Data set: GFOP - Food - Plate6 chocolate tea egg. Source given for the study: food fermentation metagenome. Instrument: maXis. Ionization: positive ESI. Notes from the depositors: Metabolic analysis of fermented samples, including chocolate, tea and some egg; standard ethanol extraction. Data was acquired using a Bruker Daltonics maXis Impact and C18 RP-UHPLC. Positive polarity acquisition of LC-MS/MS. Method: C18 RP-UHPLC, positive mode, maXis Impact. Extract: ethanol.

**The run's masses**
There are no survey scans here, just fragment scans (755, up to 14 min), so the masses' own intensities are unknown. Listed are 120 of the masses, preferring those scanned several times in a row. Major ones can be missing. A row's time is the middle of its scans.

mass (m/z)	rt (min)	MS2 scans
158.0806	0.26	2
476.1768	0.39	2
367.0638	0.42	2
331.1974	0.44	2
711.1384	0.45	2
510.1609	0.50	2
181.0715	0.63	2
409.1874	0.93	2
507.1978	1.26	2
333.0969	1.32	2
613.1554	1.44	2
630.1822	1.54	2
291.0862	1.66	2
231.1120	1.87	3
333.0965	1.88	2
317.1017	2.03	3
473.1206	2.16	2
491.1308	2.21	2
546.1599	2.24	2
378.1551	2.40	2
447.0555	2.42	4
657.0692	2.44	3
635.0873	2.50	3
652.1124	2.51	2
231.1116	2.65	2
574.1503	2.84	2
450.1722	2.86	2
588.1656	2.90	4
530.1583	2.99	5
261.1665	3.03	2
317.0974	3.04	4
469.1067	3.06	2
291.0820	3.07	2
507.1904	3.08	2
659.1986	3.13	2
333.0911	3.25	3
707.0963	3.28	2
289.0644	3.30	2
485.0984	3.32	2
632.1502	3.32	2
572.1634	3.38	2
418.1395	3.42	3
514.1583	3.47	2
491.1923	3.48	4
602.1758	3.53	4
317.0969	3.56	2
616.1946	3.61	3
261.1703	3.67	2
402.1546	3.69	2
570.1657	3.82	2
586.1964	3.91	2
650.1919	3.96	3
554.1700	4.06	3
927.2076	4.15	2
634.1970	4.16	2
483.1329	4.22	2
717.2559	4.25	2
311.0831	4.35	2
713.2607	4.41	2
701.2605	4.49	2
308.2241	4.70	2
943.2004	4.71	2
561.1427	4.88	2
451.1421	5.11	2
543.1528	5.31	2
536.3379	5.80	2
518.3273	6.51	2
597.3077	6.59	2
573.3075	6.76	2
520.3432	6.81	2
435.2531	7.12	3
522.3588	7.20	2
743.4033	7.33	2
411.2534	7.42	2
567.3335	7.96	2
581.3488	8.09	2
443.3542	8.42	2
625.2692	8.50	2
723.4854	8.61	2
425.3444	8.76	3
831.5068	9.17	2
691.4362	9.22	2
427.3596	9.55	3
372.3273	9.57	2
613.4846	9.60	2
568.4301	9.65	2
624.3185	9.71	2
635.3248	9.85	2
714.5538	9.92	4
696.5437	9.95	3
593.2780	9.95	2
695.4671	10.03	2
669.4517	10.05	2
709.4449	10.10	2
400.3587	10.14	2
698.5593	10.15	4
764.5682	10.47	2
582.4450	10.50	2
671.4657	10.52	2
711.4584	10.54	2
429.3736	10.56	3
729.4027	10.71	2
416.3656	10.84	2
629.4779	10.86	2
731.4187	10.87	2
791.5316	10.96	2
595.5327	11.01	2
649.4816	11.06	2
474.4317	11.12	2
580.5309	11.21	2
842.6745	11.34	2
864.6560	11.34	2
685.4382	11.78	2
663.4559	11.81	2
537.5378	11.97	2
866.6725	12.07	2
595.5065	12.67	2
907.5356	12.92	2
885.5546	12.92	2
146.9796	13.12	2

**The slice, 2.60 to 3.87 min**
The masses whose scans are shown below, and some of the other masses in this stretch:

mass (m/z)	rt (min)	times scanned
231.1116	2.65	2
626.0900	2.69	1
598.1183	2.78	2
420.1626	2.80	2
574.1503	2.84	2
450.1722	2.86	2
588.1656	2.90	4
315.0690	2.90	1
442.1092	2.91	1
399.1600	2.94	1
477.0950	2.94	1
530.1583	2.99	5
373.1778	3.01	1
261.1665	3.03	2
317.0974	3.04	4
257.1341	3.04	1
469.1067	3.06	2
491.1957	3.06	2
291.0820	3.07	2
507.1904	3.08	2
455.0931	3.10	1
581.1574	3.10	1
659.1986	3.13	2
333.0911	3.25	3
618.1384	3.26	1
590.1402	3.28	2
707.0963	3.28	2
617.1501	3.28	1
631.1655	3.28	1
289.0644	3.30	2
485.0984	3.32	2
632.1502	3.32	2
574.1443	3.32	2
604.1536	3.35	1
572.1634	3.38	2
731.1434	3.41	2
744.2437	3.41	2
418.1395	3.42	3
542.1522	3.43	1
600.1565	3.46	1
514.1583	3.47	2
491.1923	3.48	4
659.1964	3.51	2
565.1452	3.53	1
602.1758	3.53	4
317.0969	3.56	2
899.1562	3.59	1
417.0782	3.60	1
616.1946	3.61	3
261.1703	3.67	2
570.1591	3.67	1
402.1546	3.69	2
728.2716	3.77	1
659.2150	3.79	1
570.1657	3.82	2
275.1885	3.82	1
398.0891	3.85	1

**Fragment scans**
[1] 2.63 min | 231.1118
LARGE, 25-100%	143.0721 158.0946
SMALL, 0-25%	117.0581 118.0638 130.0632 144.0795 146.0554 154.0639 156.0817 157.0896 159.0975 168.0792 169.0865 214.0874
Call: C13H14N2O2, seen as [M+H]+. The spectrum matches Tetrahydroharman-3-carboxylic acid, CC1NC(C(=O)O)Cc2c1[nH]c1ccccc21 (MSI level 2). Regioisomers cannot be ruled out by MS2. (Alkaloids and derivatives / Harmala alkaloids).
Annotated peaks:
- 118.0638: C8H8N+ loss of C5H7NO2
- 130.0632: C9H8N+ indolylmethyl (quinolinium)
- 144.0795: C10H10N+ loss of C3H5NO2
- 154.0639: C11H8N+ loss of C2H7NO2
- 156.0817: C11H10N+ loss of C2H5NO2
- 158.0946: C11H12N+ loss of C2H3NO2
- 168.0792: C12H10N+ loss of CH5NO2
- 214.0874: C13H12NO2+ loss of NH3

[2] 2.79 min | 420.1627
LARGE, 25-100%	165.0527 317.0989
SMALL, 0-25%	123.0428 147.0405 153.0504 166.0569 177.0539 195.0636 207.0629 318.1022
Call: The ion is C21H26NO8+.
Annotated peaks:
- 123.0428: C7H7O2+
- 165.0527: C9H9O3+
- 195.0636: C10H11O4+
- 207.0629: C11H11O4+
- 317.0989: C17H17O6+ loss of C4H9NO2

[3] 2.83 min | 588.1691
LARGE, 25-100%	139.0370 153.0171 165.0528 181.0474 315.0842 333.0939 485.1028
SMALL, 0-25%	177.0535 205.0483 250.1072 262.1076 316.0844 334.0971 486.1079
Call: The ion is C28H30NO13+. This scan alone may not settle the call.
Annotated peaks:
- 139.0370: C7H7O3+
- 153.0171: C7H5O4+
- 165.0528: C9H9O3+
- 177.0535: C10H9O3+
- 181.0474: C9H9O4+
- 205.0483: C11H9O4+
- 250.1072: C13H16NO4+
- 262.1076: C14H16NO4+
- 315.0842: C17H15O6+
- 333.0939: C17H17O7+
- 485.1028: C24H21O11+ loss of C4H9NO2

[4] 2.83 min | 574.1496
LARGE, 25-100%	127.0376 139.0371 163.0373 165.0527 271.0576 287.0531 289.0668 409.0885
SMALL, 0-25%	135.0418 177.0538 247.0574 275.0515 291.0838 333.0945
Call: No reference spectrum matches. Tentative formulas, best first: C34H24NO8+, score 0.12; C32H25NNaO8+, score 0.09.

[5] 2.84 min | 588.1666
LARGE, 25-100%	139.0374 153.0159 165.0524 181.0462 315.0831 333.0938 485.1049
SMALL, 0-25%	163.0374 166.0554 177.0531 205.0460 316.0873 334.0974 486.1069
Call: The ion is C28H30NO13+.
Annotated peaks:
- 139.0374: C7H7O3+
- 163.0374: C9H7O3+
- 165.0524: C9H9O3+
- 177.0531: C10H9O3+
- 333.0938: C17H17O7+
- 485.1049: C24H21O11+ loss of C4H9NO2

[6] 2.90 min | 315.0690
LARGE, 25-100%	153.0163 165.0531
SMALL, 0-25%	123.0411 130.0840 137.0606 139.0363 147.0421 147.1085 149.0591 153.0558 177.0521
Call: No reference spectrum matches. Tentative formulas, best first: C11H16NaO9+, score 0.45; C12H16ClN4O2S+, score 0.10. Losses from the precursor: C6H10O5 to 153.0163, C6H8O6 to 139.0363.

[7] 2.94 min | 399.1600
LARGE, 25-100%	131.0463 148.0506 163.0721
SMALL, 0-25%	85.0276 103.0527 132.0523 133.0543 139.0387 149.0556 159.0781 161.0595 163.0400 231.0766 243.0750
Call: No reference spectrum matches. Formula: undetermined.

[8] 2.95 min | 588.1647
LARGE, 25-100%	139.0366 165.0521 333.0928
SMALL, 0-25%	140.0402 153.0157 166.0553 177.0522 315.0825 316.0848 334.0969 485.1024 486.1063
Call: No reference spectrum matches. Formula: undetermined.

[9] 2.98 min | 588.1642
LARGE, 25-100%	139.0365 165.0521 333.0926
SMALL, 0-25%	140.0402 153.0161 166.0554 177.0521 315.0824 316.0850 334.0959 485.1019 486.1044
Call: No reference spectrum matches. Formula: undetermined.

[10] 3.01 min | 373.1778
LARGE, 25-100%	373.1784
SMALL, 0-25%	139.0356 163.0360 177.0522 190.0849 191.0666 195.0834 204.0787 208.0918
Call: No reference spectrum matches. Tentative formulas, best first: C17H29N2O5S+, score 0.10.

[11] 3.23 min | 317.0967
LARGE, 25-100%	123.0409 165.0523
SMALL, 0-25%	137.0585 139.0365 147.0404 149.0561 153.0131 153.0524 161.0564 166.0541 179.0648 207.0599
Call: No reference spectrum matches. Tentative formulas, best first: C12H17N2O8+, score 0.15.

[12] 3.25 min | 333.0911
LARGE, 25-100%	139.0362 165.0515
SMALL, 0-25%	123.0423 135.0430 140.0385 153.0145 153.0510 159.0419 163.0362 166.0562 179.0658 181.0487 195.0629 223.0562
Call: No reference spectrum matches. Tentative formulas, best first: C12H17N2O9+, score 0.10.

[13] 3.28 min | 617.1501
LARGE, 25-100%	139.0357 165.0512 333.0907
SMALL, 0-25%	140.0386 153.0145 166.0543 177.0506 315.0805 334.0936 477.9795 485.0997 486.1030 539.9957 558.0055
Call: [M+Na]+ of C27H30O15; probably Vicenin 2, O=c1cc(-c2ccc(O)cc2)oc2c(C3OC(CO)C(O)C(O)C3O)c(O)c(C3OC(CO)C(O)C(O)C3O)c(O)c12 or a near isomer. Another ion of the same compound would help confirm this.
Annotated peaks:
- 139.0357: C5H8NaO3+
- 153.0145: C5H6NaO4+
- 165.0512: C7H10NaO3+
- 177.0506: C8H10NaO3+
- 485.0997: C22H22NaO11+ loss of C5H8O4

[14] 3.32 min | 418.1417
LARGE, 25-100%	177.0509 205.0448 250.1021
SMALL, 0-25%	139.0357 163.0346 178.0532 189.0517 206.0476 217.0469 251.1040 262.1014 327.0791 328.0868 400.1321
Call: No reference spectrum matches. Tentative formulas, best first: C16H24N3O10+, score 0.17; C20H21FN3O6+, score 0.09. Losses from the precursor: C3H9NO2 to 327.0791.

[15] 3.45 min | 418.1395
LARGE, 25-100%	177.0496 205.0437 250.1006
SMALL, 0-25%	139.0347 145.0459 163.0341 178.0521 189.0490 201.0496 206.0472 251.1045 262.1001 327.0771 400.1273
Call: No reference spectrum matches. Tentative formulas, best first: C21H21N3NaO5+, score 0.71. If C21H21N3NaO5+: fragments: 400.1273 C21H19N3NaO4+, 262.1001 C16H12N3O+, 145.0459 C4H10NaO4+. Losses from the precursor: C3H9NO2 to 327.0771.

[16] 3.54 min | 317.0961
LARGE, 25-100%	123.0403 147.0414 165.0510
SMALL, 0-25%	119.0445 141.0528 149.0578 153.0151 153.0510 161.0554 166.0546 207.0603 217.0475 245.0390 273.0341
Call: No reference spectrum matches. Tentative formulas, best first: C10H18N2NaO8+, score 0.35.

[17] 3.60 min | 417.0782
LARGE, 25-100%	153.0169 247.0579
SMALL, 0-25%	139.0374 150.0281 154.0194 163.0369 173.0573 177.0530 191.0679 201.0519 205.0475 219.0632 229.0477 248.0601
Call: Ion formula probably C20H17O10+. This scan alone may not settle the call.
Annotated peaks:
- 139.0374: C7H7O3+
- 153.0169: C7H5O4+
- 163.0369: C9H7O3+
- 177.0530: C10H9O3+
- 191.0679: C11H11O3+
- 201.0519: C12H9O3+
- 205.0475: C11H9O4+
- 219.0632: C12H11O4+ loss of C8H6O6
- 229.0477: C13H9O4+ loss of C7H8O6
- 247.0579: C13H11O5+ loss of C7H6O5

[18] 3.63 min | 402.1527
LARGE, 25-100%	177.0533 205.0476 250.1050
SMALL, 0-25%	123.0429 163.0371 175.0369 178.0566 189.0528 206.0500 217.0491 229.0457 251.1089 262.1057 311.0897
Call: [M+H]+, C21H23NO7, CCN1C(=O)CCC1c1c(O)cc(O)c2c1OC(c1ccc(O)c(O)c1)C(O)C2, Puerins I-IV [level 2]. Class: Phenylpropanoids and polyketides > Flavonoids.
Annotated peaks:
- 123.0429: C7H7O2+
- 163.0371: C9H7O3+
- 175.0369: C10H7O3+
- 177.0533: C10H9O3+
- 189.0528: C11H9O3+
- 205.0476: C11H9O4+ loss of C10H15NO3
- 250.1050: C13H16NO4+ loss of C8H8O3
- 262.1057: C14H16NO4+ loss of C7H8O3
- 311.0897: C18H15O5+ loss of C3H9NO2

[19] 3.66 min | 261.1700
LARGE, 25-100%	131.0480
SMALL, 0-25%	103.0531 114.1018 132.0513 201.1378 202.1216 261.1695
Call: Ion C14H21N4O+, likely [M+H]+ of C14H20N4O; structure open. Likely class: Cinnamic acids and derivatives.
Ranked candidates for C14H20N4O [M+H]+:
- N-[4-(diaminomethylideneamino)butyl]-3-phenylprop-2-enamide, N=C(N)NCCCCNC(=O)C=Cc1ccccc1 (in silico): 0.23
- other: 0.77
Annotated peaks:
- 103.0531: C8H7+ loss of C6H14N4O
- 114.1018: C5H12N3+ loss of C9H9NO
- 131.0480: C9H7O+ loss of C5H14N4
- 201.1378: C13H17N2+ loss of CH4N2O
- 202.1216: C13H16NO+ loss of CH5N3
- 261.1695: C14H21N4O+ (precursor)

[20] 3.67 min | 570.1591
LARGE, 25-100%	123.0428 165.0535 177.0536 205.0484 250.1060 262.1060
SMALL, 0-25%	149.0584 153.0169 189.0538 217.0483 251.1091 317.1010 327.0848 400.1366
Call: Level 3: C28H27NO12 | [M+H]+ | Purines V-VIII gallate or isomer | C1(=O)CCC(c2c(O)cc(O)c3c2OC(c2cc(O)c(O)c(O)c2)C(OC(=O)c2cc(O)c(O)c(O)c2)C3)N1CC.
Annotated peaks:
- 149.0584: C9H9O2+
- 153.0169: C7H5O4+
- 165.0535: C9H9O3+
- 177.0536: C10H9O3+
- 189.0538: C11H9O3+
- 205.0484: C11H9O4+
- 217.0483: C12H9O4+
- 250.1060: C13H16NO4+
- 262.1060: C14H16NO4+
- 327.0848: C18H15O6+
- 400.1366: C21H22NO7+ loss of C7H6O5

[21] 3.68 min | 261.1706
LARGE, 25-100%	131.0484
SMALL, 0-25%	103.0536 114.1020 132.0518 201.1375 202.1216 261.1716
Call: Ion C14H21N4O+, likely [M+H]+ of C14H20N4O; structure open. Likely class: Cinnamic acids and derivatives.
Ranked candidates for C14H20N4O [M+H]+:
- N-[4-(diaminomethylideneamino)butyl]-3-phenylprop-2-enamide, N=C(N)NCCCCNC(=O)C=Cc1ccccc1 (in silico): 0.23
- other: 0.77
Annotated peaks:
- 103.0536: C8H7+ loss of C6H14N4O
- 114.1020: C5H12N3+ loss of C9H9NO
- 131.0484: C9H7O+ loss of C5H14N4
- 201.1375: C13H17N2+ loss of CH4N2O
- 202.1216: C13H16NO+ loss of CH5N3
- 261.1716: C14H21N4O+ (precursor)

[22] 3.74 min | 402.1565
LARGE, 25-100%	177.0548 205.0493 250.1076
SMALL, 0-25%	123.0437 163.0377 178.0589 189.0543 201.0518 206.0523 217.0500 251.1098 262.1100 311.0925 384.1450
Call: C21H23NO7, seen as [M+H]+. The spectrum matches Puerins I-IV, C1(O)Cc2c(O)cc(O)c(C3CCC(=O)N3CC)c2OC1c1ccc(O)c(O)c1 (MSI level 2). (Phenylpropanoids and polyketides > Flavonoids).
Annotated peaks:
- 123.0437: C7H7O2+
- 163.0377: C9H7O3+
- 177.0548: C10H9O3+
- 189.0543: C11H9O3+
- 205.0493: C11H9O4+ loss of C10H15NO3
- 250.1076: C13H16NO4+ loss of C8H8O3
- 262.1100: C14H16NO4+ loss of C7H8O3
- 311.0925: C18H15O5+ loss of C3H9NO2
- 384.1450: C21H22NO6+ loss of H2O

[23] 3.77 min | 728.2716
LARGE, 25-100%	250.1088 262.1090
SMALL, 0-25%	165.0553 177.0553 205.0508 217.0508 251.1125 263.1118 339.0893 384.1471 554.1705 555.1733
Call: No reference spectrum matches. Tentative formulas, best first: C40H42NO12+, score 0.12.

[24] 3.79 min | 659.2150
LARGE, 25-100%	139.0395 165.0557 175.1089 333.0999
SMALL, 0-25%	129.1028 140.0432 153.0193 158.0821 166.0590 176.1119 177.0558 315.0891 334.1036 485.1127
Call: Ion formula probably C31H35N2O14+.
Annotated peaks:
- 129.1028: C6H13N2O+
- 139.0395: C7H7O3+
- 153.0193: C7H5O4+
- 158.0821: C7H12NO3+
- 165.0557: C9H9O3+
- 175.1089: C7H15N2O3+
- 177.0558: C10H9O3+

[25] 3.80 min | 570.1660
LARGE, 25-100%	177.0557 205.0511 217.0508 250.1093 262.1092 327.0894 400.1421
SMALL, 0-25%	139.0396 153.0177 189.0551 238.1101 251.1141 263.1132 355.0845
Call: C28H27NO12, seen as [M+H]+. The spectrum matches Purines V-VIII gallate, CCN1C(=O)CCC1c1c(O)cc(O)c2c1OC(c1cc(O)c(O)c(O)c1)C(OC(=O)c1cc(O)c(O)c(O)c1)C2 (MSI level 2).
Annotated peaks:
- 139.0396: C7H7O3+
- 153.0177: C7H5O4+ (*C(=O)c1cc(O)c(O)c(O)c1)
- 177.0557: C10H9O3+
- 189.0551: C11H9O3+
- 217.0508: C12H9O4+
- 250.1093: C13H16NO4+
- 262.1092: C14H16NO4+
- 400.1421: C21H22NO7+ loss of C7H6O5

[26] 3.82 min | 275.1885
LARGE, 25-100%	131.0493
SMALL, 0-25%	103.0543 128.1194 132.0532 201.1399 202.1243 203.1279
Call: Ion C15H23N4O+, likely [M+H]+ of C15H22N4O; structure open.
Ranked candidates for C15H22N4O [M+H]+:
- CNC(=N)NCCCCNC(=O)C=Cc1ccccc1 (in silico): 0.22
- other: 0.78
Annotated peaks:
- 103.0543: C8H7+ loss of C7H16N4O
- 131.0493: C9H7O+ loss of C6H16N4
- 201.1399: C13H17N2+ loss of C2H6N2O
- 202.1243: C13H16NO+ loss of C2H7N3

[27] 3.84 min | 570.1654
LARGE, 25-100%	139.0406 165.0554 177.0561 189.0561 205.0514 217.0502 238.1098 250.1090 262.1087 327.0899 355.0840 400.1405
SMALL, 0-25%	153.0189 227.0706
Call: Formula C28H27NO12, ion [M+H]+. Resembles Purines V-VIII gallate (CCN1C(=O)CCC1c1c(O)cc(O)c2c1OC(c1cc(O)c(O)c(O)c1)C(OC(=O)c1cc(O)c(O)c(O)c1)C2) but not peak for peak; possibly an isomer.
Annotated peaks:
- 153.0189: C7H5O4+
- 165.0554: C9H9O3+
- 177.0561: C10H9O3+
- 189.0561: C11H9O3+
- 217.0502: C12H9O4+
- 250.1090: C13H16NO4+
- 262.1087: C14H16NO4+
- 327.0899: C11H19O11+
- 400.1405: C21H22NO7+ loss of C7H6O5

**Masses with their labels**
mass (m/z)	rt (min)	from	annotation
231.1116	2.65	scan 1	putatively Tetrahydroharman-3-carboxylic acid, C13H14N2O2 [M+H]+
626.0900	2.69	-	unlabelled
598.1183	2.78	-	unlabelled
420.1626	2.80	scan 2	C21H26NO8+
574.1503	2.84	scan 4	unlabelled
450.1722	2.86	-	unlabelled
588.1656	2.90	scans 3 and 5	probably C28H30NO13+
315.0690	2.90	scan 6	unlabelled
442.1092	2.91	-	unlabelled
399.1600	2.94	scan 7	unlabelled
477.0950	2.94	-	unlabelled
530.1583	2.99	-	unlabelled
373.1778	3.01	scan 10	unlabelled
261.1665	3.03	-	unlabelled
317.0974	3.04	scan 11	unlabelled
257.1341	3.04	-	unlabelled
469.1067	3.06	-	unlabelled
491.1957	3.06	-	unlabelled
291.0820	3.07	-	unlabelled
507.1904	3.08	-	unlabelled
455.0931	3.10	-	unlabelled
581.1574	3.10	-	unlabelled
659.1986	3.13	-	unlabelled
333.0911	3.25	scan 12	unlabelled
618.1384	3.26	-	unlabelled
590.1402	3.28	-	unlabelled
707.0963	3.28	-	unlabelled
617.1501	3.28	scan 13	likely Vicenin 2 or an isomer, C27H30O15 [M+Na]+
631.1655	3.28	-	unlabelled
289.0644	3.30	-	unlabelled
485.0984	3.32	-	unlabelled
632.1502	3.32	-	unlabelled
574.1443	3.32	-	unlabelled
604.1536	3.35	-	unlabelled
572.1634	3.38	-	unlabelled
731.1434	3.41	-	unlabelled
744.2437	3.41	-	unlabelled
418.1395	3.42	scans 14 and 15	unlabelled
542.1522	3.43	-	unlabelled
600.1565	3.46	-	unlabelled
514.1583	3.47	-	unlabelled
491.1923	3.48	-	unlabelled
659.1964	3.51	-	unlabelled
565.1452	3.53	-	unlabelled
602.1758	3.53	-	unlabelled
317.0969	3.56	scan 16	unlabelled
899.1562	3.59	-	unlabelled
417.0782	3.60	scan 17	tentatively C20H17O10+
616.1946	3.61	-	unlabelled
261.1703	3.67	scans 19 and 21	probably C14H20N4O [M+H]+
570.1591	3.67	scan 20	tentatively Purines V-VIII gallate or an isomer, C28H27NO12 [M+H]+
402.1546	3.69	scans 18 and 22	putatively Puerins I-IV, C21H23NO7 [M+H]+
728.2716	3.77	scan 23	unlabelled
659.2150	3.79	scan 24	tentatively C31H35N2O14+
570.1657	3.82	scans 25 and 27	putatively Purines V-VIII gallate, C28H27NO12 [M+H]+
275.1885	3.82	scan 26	probably C15H22N4O [M+H]+
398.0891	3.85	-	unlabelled